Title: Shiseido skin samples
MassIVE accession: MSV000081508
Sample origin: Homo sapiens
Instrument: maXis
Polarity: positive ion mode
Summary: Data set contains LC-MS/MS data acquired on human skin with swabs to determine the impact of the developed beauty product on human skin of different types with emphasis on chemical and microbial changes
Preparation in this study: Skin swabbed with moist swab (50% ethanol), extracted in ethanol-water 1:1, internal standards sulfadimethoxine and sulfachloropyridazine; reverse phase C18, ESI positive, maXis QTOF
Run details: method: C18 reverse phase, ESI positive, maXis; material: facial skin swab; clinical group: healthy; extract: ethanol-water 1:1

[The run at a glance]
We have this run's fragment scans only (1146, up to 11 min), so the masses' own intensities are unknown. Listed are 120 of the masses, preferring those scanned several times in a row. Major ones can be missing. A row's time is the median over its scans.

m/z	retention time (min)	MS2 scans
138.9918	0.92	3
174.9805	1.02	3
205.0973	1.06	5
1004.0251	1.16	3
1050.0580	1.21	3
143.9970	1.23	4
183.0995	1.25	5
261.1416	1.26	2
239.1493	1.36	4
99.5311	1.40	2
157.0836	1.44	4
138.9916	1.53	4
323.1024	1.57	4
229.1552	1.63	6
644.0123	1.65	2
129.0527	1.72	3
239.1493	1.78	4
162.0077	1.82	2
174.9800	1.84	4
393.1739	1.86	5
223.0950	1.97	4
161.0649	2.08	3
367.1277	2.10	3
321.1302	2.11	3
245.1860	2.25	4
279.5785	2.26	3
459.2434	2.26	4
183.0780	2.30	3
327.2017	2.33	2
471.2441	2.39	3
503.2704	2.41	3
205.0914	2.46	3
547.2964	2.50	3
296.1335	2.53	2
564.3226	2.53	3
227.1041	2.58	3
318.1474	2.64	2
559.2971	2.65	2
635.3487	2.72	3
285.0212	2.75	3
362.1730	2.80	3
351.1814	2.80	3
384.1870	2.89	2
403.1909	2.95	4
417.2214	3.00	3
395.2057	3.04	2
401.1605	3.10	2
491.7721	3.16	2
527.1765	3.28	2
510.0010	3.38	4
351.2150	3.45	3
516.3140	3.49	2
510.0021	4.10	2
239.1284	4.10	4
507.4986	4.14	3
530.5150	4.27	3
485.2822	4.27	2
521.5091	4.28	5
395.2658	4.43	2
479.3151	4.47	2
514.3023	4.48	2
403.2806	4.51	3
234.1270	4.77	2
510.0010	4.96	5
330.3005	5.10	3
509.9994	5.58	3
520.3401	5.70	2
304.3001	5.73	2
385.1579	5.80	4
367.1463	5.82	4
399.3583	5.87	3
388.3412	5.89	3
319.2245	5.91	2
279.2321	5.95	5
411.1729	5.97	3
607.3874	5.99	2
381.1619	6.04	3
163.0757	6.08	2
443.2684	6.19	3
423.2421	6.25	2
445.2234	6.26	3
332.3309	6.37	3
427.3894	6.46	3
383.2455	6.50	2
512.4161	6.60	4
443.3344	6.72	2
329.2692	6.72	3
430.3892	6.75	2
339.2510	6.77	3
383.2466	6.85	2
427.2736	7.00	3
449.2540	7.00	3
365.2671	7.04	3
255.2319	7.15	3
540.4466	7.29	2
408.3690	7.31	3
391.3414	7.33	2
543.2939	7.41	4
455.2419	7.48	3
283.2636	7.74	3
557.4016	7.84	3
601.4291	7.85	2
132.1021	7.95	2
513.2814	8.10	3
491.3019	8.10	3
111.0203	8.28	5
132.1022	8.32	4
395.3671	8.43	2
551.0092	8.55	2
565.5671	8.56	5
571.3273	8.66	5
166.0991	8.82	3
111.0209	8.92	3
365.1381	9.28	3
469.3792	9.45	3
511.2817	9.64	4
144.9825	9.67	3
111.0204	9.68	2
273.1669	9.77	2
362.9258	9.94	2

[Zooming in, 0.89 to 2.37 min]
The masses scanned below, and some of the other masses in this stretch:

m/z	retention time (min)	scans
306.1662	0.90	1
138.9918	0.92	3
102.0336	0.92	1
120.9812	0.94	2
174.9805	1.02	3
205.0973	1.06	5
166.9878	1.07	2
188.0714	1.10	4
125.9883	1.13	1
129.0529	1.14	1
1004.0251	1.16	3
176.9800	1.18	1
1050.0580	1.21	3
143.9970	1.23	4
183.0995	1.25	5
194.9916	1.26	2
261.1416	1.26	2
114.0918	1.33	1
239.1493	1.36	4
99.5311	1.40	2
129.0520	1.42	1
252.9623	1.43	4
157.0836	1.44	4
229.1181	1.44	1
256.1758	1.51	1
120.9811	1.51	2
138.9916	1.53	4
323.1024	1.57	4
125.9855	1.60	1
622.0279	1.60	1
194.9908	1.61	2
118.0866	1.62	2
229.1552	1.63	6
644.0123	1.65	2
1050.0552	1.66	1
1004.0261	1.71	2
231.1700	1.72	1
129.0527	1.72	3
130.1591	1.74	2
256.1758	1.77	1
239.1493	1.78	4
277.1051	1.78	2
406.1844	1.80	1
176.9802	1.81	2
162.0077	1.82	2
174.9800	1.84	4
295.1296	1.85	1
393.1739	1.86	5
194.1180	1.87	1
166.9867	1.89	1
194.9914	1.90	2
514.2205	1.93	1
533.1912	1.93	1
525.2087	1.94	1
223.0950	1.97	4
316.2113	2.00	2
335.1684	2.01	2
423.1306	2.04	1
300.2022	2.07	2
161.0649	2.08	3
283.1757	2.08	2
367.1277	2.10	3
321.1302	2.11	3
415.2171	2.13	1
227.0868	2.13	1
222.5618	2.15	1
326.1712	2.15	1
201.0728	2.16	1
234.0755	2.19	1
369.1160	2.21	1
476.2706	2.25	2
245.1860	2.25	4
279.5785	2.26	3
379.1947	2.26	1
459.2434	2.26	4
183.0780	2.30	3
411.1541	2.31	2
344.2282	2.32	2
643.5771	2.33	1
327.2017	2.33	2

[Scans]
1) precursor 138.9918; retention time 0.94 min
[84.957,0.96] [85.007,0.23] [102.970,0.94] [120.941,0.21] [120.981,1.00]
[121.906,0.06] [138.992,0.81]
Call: Reads as calcium adduct ion (CaCH7O5+).

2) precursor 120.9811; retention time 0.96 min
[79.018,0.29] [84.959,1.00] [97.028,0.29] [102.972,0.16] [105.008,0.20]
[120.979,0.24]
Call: Likely inorganic or metal-containing ion. A better scan would help confirm this.

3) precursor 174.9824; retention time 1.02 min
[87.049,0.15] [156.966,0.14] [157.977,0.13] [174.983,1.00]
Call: Likely inorganic or metal-containing ion. A better scan would help confirm this.

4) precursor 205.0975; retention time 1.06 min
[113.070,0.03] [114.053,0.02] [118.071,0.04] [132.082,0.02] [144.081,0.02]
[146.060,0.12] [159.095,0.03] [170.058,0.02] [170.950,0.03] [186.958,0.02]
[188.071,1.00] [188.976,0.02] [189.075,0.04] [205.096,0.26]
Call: Level 2: Tryptophan | C11H12N2O2 | [M+H]+ | c1cccc2c(CC(N)C(=O)O)c[nH]c12 Ambiguous: O=C(O)CNCc1c[nH]c2ccccc12 fits too.
Fragment ions: 205.096 C11H13N2O2+ precursor; 188.071 C11H10NO2+; 146.060 C9H8NO+; 144.081 C10H10N+; 132.082 C9H10N+

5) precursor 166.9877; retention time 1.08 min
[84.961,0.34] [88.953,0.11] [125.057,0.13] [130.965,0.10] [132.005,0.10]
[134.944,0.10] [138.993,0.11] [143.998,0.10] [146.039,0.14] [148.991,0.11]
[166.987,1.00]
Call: Likely inorganic or metal-containing ion. A better scan would help confirm this.

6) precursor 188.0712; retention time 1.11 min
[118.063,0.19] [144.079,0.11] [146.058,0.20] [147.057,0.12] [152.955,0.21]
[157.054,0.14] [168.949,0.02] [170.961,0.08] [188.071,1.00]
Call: Elutes with scan 4, and the two masses fit one molecule, C11H12N2O2, as [M+H]+ there and [M+H-NH3]+ here. So this ion is probably C11H10NO2+.

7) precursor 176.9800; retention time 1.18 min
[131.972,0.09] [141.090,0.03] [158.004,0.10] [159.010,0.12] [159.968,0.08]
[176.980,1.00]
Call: Likely inorganic or metal-containing ion. A better scan would help confirm this.

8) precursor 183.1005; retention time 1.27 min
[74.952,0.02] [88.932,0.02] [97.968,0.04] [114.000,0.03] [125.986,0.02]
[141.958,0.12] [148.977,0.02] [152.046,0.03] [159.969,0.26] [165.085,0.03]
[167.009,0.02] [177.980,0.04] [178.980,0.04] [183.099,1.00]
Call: Likely inorganic or metal-containing ion. A better scan would help confirm this.

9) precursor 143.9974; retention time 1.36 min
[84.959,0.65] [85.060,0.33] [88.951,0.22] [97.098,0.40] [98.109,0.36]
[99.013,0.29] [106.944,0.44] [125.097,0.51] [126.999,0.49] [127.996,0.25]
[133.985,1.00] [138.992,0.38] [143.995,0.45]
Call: Likely inorganic or metal-containing ion. A better scan would help confirm this.

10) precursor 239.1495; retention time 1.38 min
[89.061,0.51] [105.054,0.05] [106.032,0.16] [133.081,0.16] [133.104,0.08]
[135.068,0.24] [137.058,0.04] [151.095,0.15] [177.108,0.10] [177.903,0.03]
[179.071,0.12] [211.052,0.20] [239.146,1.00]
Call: The ion is C10H23O6+. A better scan would help confirm this.

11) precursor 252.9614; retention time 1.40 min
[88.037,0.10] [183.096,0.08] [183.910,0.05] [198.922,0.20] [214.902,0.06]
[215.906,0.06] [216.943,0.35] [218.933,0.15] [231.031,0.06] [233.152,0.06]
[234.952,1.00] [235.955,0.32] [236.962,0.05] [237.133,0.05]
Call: Likely inorganic or metal-containing ion.

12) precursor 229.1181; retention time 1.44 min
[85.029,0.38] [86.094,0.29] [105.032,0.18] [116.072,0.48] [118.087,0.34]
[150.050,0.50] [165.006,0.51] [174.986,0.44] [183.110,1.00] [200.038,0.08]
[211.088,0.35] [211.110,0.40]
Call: Likely formula C10H16N2O4 ([M+H]+, ion C10H17N2O4+).

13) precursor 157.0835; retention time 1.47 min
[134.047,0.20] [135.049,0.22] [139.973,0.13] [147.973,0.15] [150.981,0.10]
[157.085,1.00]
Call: Best ion formula, uncertain: C6H14NaO3+. A better scan would help confirm this.

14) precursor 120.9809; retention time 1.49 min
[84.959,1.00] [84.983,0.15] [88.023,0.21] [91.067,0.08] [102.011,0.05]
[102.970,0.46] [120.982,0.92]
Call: Mass differences fit H2O to 102.970, 2 H2O to 84.959.

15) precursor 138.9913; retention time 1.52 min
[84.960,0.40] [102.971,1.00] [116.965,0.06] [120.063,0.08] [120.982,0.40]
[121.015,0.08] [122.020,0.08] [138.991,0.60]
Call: Reads as calcium adduct ion (CaCH7O5+).

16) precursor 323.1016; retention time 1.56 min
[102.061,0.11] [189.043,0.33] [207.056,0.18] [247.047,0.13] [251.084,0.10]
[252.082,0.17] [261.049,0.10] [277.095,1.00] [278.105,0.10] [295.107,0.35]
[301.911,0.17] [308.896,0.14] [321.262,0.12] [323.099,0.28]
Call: Likely formula C18H14N2O4 ([M+H]+, ion C18H15N2O4+). A better scan would help confirm this.
Fragment ions: 323.099 C18H15N2O4+ precursor; 295.107 C17H15N2O3+; 277.095 C17H13N2O2+; 251.084 C15H11N2O2+; 207.056 C13H7N2O+
Structure candidates for C18H14N2O4 [M+H]+, most likely first: CC(C(=O)O)N1C(=O)c2ccccc2N2C(=O)c3ccccc3C21 (in silico): 12%; something else: 88%

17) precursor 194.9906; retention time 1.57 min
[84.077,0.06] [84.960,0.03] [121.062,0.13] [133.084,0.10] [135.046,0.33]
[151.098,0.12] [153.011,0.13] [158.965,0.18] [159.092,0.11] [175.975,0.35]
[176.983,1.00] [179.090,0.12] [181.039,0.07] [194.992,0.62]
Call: The ion is C6H4NaO6+. A better scan would help confirm this.

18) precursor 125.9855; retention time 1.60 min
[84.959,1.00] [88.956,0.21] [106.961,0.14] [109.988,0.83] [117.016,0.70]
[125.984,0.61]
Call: Likely inorganic or metal-containing ion. A better scan would help confirm this.

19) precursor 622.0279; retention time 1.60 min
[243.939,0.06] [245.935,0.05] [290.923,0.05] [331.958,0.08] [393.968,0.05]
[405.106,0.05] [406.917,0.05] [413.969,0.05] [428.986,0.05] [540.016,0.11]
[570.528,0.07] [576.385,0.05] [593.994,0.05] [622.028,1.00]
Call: Mass differences fit C2H4 to 593.994.

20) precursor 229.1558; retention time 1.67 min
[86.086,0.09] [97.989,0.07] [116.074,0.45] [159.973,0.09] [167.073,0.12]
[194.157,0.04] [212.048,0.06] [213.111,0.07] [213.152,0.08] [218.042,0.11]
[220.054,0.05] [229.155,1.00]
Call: The ion is C11H21N2O3+. A better scan would help confirm this.

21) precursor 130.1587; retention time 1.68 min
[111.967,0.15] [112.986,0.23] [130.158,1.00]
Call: Best ion formula, uncertain: C8H20N+. A better scan would help confirm this.

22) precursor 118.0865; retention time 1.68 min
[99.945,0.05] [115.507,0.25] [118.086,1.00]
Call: Best ion formula, uncertain: C5H12NO2+. A better scan would help confirm this.

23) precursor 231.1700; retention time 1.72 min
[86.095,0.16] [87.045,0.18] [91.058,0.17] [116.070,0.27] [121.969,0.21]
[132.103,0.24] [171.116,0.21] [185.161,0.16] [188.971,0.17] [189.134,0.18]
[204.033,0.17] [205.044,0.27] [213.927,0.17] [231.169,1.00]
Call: Best ion formula, uncertain: C11H23N2O3+. A better scan would help confirm this.

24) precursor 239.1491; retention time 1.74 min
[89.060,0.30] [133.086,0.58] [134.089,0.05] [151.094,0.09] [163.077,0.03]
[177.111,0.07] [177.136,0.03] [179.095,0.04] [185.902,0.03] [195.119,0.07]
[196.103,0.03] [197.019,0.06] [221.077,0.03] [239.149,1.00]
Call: Likely pentaethylene glycol, OCCOCCOCCOCCOCCO (C10H22O6, [M+H]+). A better scan would help confirm this.
Fragment ions: 239.149 C10H23O6+ precursor; 177.111 C8H17O4+ (piece *CCOCCOCCOCCO); 133.086 C6H13O3+ (piece *CCOCCOCCO); 89.060 C4H9O2+ (piece *CCOCCO)
Structure candidates for C10H22O6 [M+H]+, most likely first: pentaethylene glycol, OCCOCCOCCOCCOCCO: 86%; something else: 14%

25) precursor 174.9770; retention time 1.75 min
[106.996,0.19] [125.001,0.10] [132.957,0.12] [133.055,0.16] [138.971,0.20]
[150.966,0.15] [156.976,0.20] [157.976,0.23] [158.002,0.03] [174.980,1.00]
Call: Likely inorganic or metal-containing ion. A better scan would help confirm this.

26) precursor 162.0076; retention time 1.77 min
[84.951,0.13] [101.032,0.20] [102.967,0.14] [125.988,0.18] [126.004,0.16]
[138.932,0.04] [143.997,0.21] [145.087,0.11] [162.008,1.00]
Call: Likely inorganic or metal-containing ion. A better scan would help confirm this.

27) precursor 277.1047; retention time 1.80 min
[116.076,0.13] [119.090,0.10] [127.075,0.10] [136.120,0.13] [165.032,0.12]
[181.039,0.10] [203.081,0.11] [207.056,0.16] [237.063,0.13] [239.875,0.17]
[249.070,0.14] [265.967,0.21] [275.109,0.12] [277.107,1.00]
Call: Elutes with scan 24, and together they fit one molecule, C10H22O6, as [M+H]+ there and [M+K]+ here. So this ion is probably C10H22KO6+.

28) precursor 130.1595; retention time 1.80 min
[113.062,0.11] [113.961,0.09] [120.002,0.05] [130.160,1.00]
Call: Best ion formula, uncertain: C8H20N+.

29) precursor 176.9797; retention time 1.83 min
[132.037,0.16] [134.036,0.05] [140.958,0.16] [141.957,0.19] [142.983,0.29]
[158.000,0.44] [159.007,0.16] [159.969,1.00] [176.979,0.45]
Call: Likely inorganic or metal-containing ion.

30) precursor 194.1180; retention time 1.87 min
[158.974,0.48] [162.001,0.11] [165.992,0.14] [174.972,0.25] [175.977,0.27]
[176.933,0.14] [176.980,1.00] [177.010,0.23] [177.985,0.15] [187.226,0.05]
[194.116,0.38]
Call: Likely inorganic or metal-containing ion.

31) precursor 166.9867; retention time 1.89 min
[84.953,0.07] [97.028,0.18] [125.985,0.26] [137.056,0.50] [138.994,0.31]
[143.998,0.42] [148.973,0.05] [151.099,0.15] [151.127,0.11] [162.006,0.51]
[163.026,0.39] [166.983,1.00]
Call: Likely inorganic or metal-containing ion. A better scan would help confirm this.

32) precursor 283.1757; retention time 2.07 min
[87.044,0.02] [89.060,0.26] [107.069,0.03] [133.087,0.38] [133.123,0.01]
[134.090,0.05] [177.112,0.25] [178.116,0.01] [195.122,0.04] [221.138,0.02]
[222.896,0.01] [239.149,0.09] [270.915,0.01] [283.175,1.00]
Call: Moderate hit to Hexaethylene glycol, OCCOCCOCCOCCOCCOCCO; C12H26O7 as [M+H]+. The formula is firmer than the structure.
Fragment ions: 283.175 C12H27O7+ precursor; 239.149 C10H23O6+; 195.122 C8H19O5+; 177.112 C8H17O4+; 133.087 C6H13O3+; 89.060 C4H9O2+; 87.044 C4H7O2+

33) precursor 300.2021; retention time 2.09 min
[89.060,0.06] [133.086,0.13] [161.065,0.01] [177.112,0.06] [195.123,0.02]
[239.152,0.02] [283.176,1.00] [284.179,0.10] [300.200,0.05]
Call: Elutes with scan 32, and the two masses fit one molecule, C12H26O7, as [M+H]+ there and [M+NH4]+ here. C12H26O7, seen as [M+NH4]+; assigned to Hexaethylene glycol, OCCOCCOCCOCCOCCOCCO.
Fragment ions: 300.200 C12H30NO7+ precursor; 283.176 C12H27O7+; 133.086 C6H13O3+ (piece *CCOCCOCCO); 89.060 C4H9O2+ (piece *CCOCCO)
Structure candidates for C12H26O7 [M+NH4]+, most likely first: Hexaethylene glycol, OCCOCCOCCOCCOCCOCCO: 96%; something else: 4%

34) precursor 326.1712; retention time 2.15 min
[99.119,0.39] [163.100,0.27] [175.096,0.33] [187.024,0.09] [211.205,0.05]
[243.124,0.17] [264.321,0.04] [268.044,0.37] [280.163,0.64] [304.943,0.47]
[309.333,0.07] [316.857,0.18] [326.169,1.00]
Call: Mass differences fit CH2O2 to 280.163. Small ions: 99.119 C7H15+.

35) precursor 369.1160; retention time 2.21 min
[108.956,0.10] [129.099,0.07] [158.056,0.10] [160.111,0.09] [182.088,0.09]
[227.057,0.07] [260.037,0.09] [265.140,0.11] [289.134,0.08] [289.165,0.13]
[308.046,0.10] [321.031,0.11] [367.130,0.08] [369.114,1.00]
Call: Best ion formula, uncertain: C15H22NaO9+. Another ion of the same compound would help confirm this.

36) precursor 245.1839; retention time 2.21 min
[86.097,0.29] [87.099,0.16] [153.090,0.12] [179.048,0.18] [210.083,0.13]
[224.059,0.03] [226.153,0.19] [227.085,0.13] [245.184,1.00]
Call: The ion is C12H25N2O3+. A better scan would help confirm this.

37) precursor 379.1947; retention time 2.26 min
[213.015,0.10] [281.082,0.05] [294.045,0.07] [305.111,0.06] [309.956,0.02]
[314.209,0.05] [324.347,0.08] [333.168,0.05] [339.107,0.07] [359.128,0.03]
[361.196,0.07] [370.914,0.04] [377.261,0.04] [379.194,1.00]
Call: Best ion formula, uncertain: C15H32NaO9+. Another ion of the same compound would help confirm this.

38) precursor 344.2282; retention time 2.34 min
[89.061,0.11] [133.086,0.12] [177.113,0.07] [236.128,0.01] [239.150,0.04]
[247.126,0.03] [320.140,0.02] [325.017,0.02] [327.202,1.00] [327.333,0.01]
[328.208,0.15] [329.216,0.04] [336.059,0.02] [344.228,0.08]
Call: C14H30O8, seen as [M+NH4]+; assigned to heptaethylene glycol, OCCOCCOCCOCCOCCOCCOCCO. Likely class: Organooxygen compounds.
Fragment ions: 344.228 C14H34NO8+ precursor; 327.202 C14H31O8+; 239.150 C10H23O6+ (piece *OCCOCCOCCOCCOCCO); 177.113 C8H17O4+ (piece *CCOCCOCCOCCO); 133.086 C6H13O3+ (piece *CCOCCOCCO); 89.061 C4H9O2+ (piece *CCOCCO)
Structure candidates for C14H30O8 [M+NH4]+, most likely first: heptaethylene glycol, OCCOCCOCCOCCOCCOCCOCCO: 96%; something else: 4%

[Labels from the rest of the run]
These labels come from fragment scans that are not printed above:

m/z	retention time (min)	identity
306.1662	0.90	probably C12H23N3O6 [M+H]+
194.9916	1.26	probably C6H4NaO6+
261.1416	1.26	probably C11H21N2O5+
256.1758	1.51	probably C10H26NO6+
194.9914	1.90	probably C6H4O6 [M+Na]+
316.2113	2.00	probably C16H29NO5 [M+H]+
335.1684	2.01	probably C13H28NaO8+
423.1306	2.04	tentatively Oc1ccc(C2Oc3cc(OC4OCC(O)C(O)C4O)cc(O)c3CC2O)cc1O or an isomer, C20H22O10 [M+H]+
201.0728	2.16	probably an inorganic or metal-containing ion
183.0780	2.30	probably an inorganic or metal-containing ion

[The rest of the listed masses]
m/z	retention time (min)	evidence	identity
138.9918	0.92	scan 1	probably a calcium adduct ion
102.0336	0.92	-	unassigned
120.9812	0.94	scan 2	probably an inorganic or metal-containing ion
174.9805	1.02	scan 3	probably an inorganic or metal-containing ion
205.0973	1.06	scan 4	putatively Tryptophan or an isomer, C11H12N2O2 [M+H]+
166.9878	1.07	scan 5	probably an inorganic or metal-containing ion
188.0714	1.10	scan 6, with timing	probably [M+H-NH3]+ of the molecule that gives 205.0973 (putatively Tryptophan or an isomer)
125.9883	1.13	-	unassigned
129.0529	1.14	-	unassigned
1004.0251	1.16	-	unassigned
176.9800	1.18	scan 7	probably an inorganic or metal-containing ion
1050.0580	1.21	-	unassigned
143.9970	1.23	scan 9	probably an inorganic or metal-containing ion
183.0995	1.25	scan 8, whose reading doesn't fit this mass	unassigned
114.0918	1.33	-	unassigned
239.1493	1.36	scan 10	probably C10H23O6+
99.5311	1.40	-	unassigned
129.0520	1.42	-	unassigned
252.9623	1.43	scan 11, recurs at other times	probably an inorganic or metal-containing ion (perhaps background, or a peak's tail)
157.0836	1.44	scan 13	tentatively C6H14NaO3+
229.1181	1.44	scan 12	probably C10H16N2O4 [M+H]+
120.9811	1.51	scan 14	unassigned
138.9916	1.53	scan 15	probably a calcium adduct ion
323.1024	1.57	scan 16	probably C18H14N2O4 [M+H]+
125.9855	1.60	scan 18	probably an inorganic or metal-containing ion
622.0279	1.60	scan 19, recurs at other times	unassigned (perhaps background, or a peak's tail)
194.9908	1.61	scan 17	probably C6H4NaO6+
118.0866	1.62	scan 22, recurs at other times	tentatively C5H12NO2+ (perhaps background, or a peak's tail)
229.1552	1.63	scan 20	probably C11H21N2O3+
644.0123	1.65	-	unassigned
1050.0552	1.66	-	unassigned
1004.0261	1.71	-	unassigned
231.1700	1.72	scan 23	tentatively C11H23N2O3+
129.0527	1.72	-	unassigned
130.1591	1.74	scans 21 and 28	tentatively C8H20N+
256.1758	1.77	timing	probably [M+NH4]+ of the molecule that gives 239.1493 (likely pentaethylene glycol), usually a lab contaminant
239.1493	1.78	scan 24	likely pentaethylene glycol, C10H22O6 [M+H]+, usually a lab contaminant
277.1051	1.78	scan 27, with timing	probably [M+K]+ of the molecule that gives 239.1493 (likely pentaethylene glycol), usually a lab contaminant
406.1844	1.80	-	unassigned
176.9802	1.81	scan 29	probably an inorganic or metal-containing ion
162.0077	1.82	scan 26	probably an inorganic or metal-containing ion
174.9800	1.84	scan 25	probably an inorganic or metal-containing ion
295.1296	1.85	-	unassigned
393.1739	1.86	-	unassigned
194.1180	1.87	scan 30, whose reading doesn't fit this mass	unassigned
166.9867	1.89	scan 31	probably an inorganic or metal-containing ion
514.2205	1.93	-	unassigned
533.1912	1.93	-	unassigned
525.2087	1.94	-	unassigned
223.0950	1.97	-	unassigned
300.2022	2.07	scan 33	Hexaethylene glycol, C12H26O7 [M+NH4]+, usually a lab contaminant
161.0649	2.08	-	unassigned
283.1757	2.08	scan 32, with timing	probably [M+H]+ of the molecule that gives 300.2022 (Hexaethylene glycol), usually a lab contaminant
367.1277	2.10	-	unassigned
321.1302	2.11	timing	probably [M+K]+ of the molecule that gives 300.2022 (Hexaethylene glycol), usually a lab contaminant
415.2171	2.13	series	likely an ethoxylated polymer, in a series 44.026 Da apart in neutral mass
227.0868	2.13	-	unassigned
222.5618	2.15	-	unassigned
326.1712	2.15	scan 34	unassigned
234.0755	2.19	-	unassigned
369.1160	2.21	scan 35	tentatively C15H22NaO9+
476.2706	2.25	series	likely an ethoxylated polymer, in a series 44.026 Da apart in neutral mass
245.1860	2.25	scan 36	probably C12H25N2O3+
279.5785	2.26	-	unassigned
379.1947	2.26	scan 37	tentatively C15H32NaO9+
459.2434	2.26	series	likely an ethoxylated polymer, in a series 44.026 Da apart in neutral mass
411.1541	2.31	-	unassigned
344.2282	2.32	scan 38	heptaethylene glycol, C14H30O8 [M+NH4]+, usually a lab contaminant
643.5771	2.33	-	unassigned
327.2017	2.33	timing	probably [M+H]+ of the molecule that gives 344.2282 (heptaethylene glycol), usually a lab contaminant

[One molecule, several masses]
- At 1.06 min, 2 masses probably come from one molecule, putatively Tryptophan or an isomer (C11H12N2O2): 205.0973 [M+H]+ and 188.0714 [M+H-NH3]+.
- At 1.78 min, 3 masses probably come from one molecule, likely pentaethylene glycol (C10H22O6), usually a lab contaminant: 239.1493 [M+H]+, 256.1758 [M+NH4]+ and 277.1051 [M+K]+.
- At 2.07 min, 3 masses probably come from one molecule, Hexaethylene glycol (C12H26O7), usually a lab contaminant: 300.2022 [M+NH4]+, 283.1757 [M+H]+ and 321.1302 [M+K]+.
- At 2.32 min, 2 masses probably come from one molecule, heptaethylene glycol (C14H30O8), usually a lab contaminant: 344.2282 [M+NH4]+ and 327.2017 [M+H]+.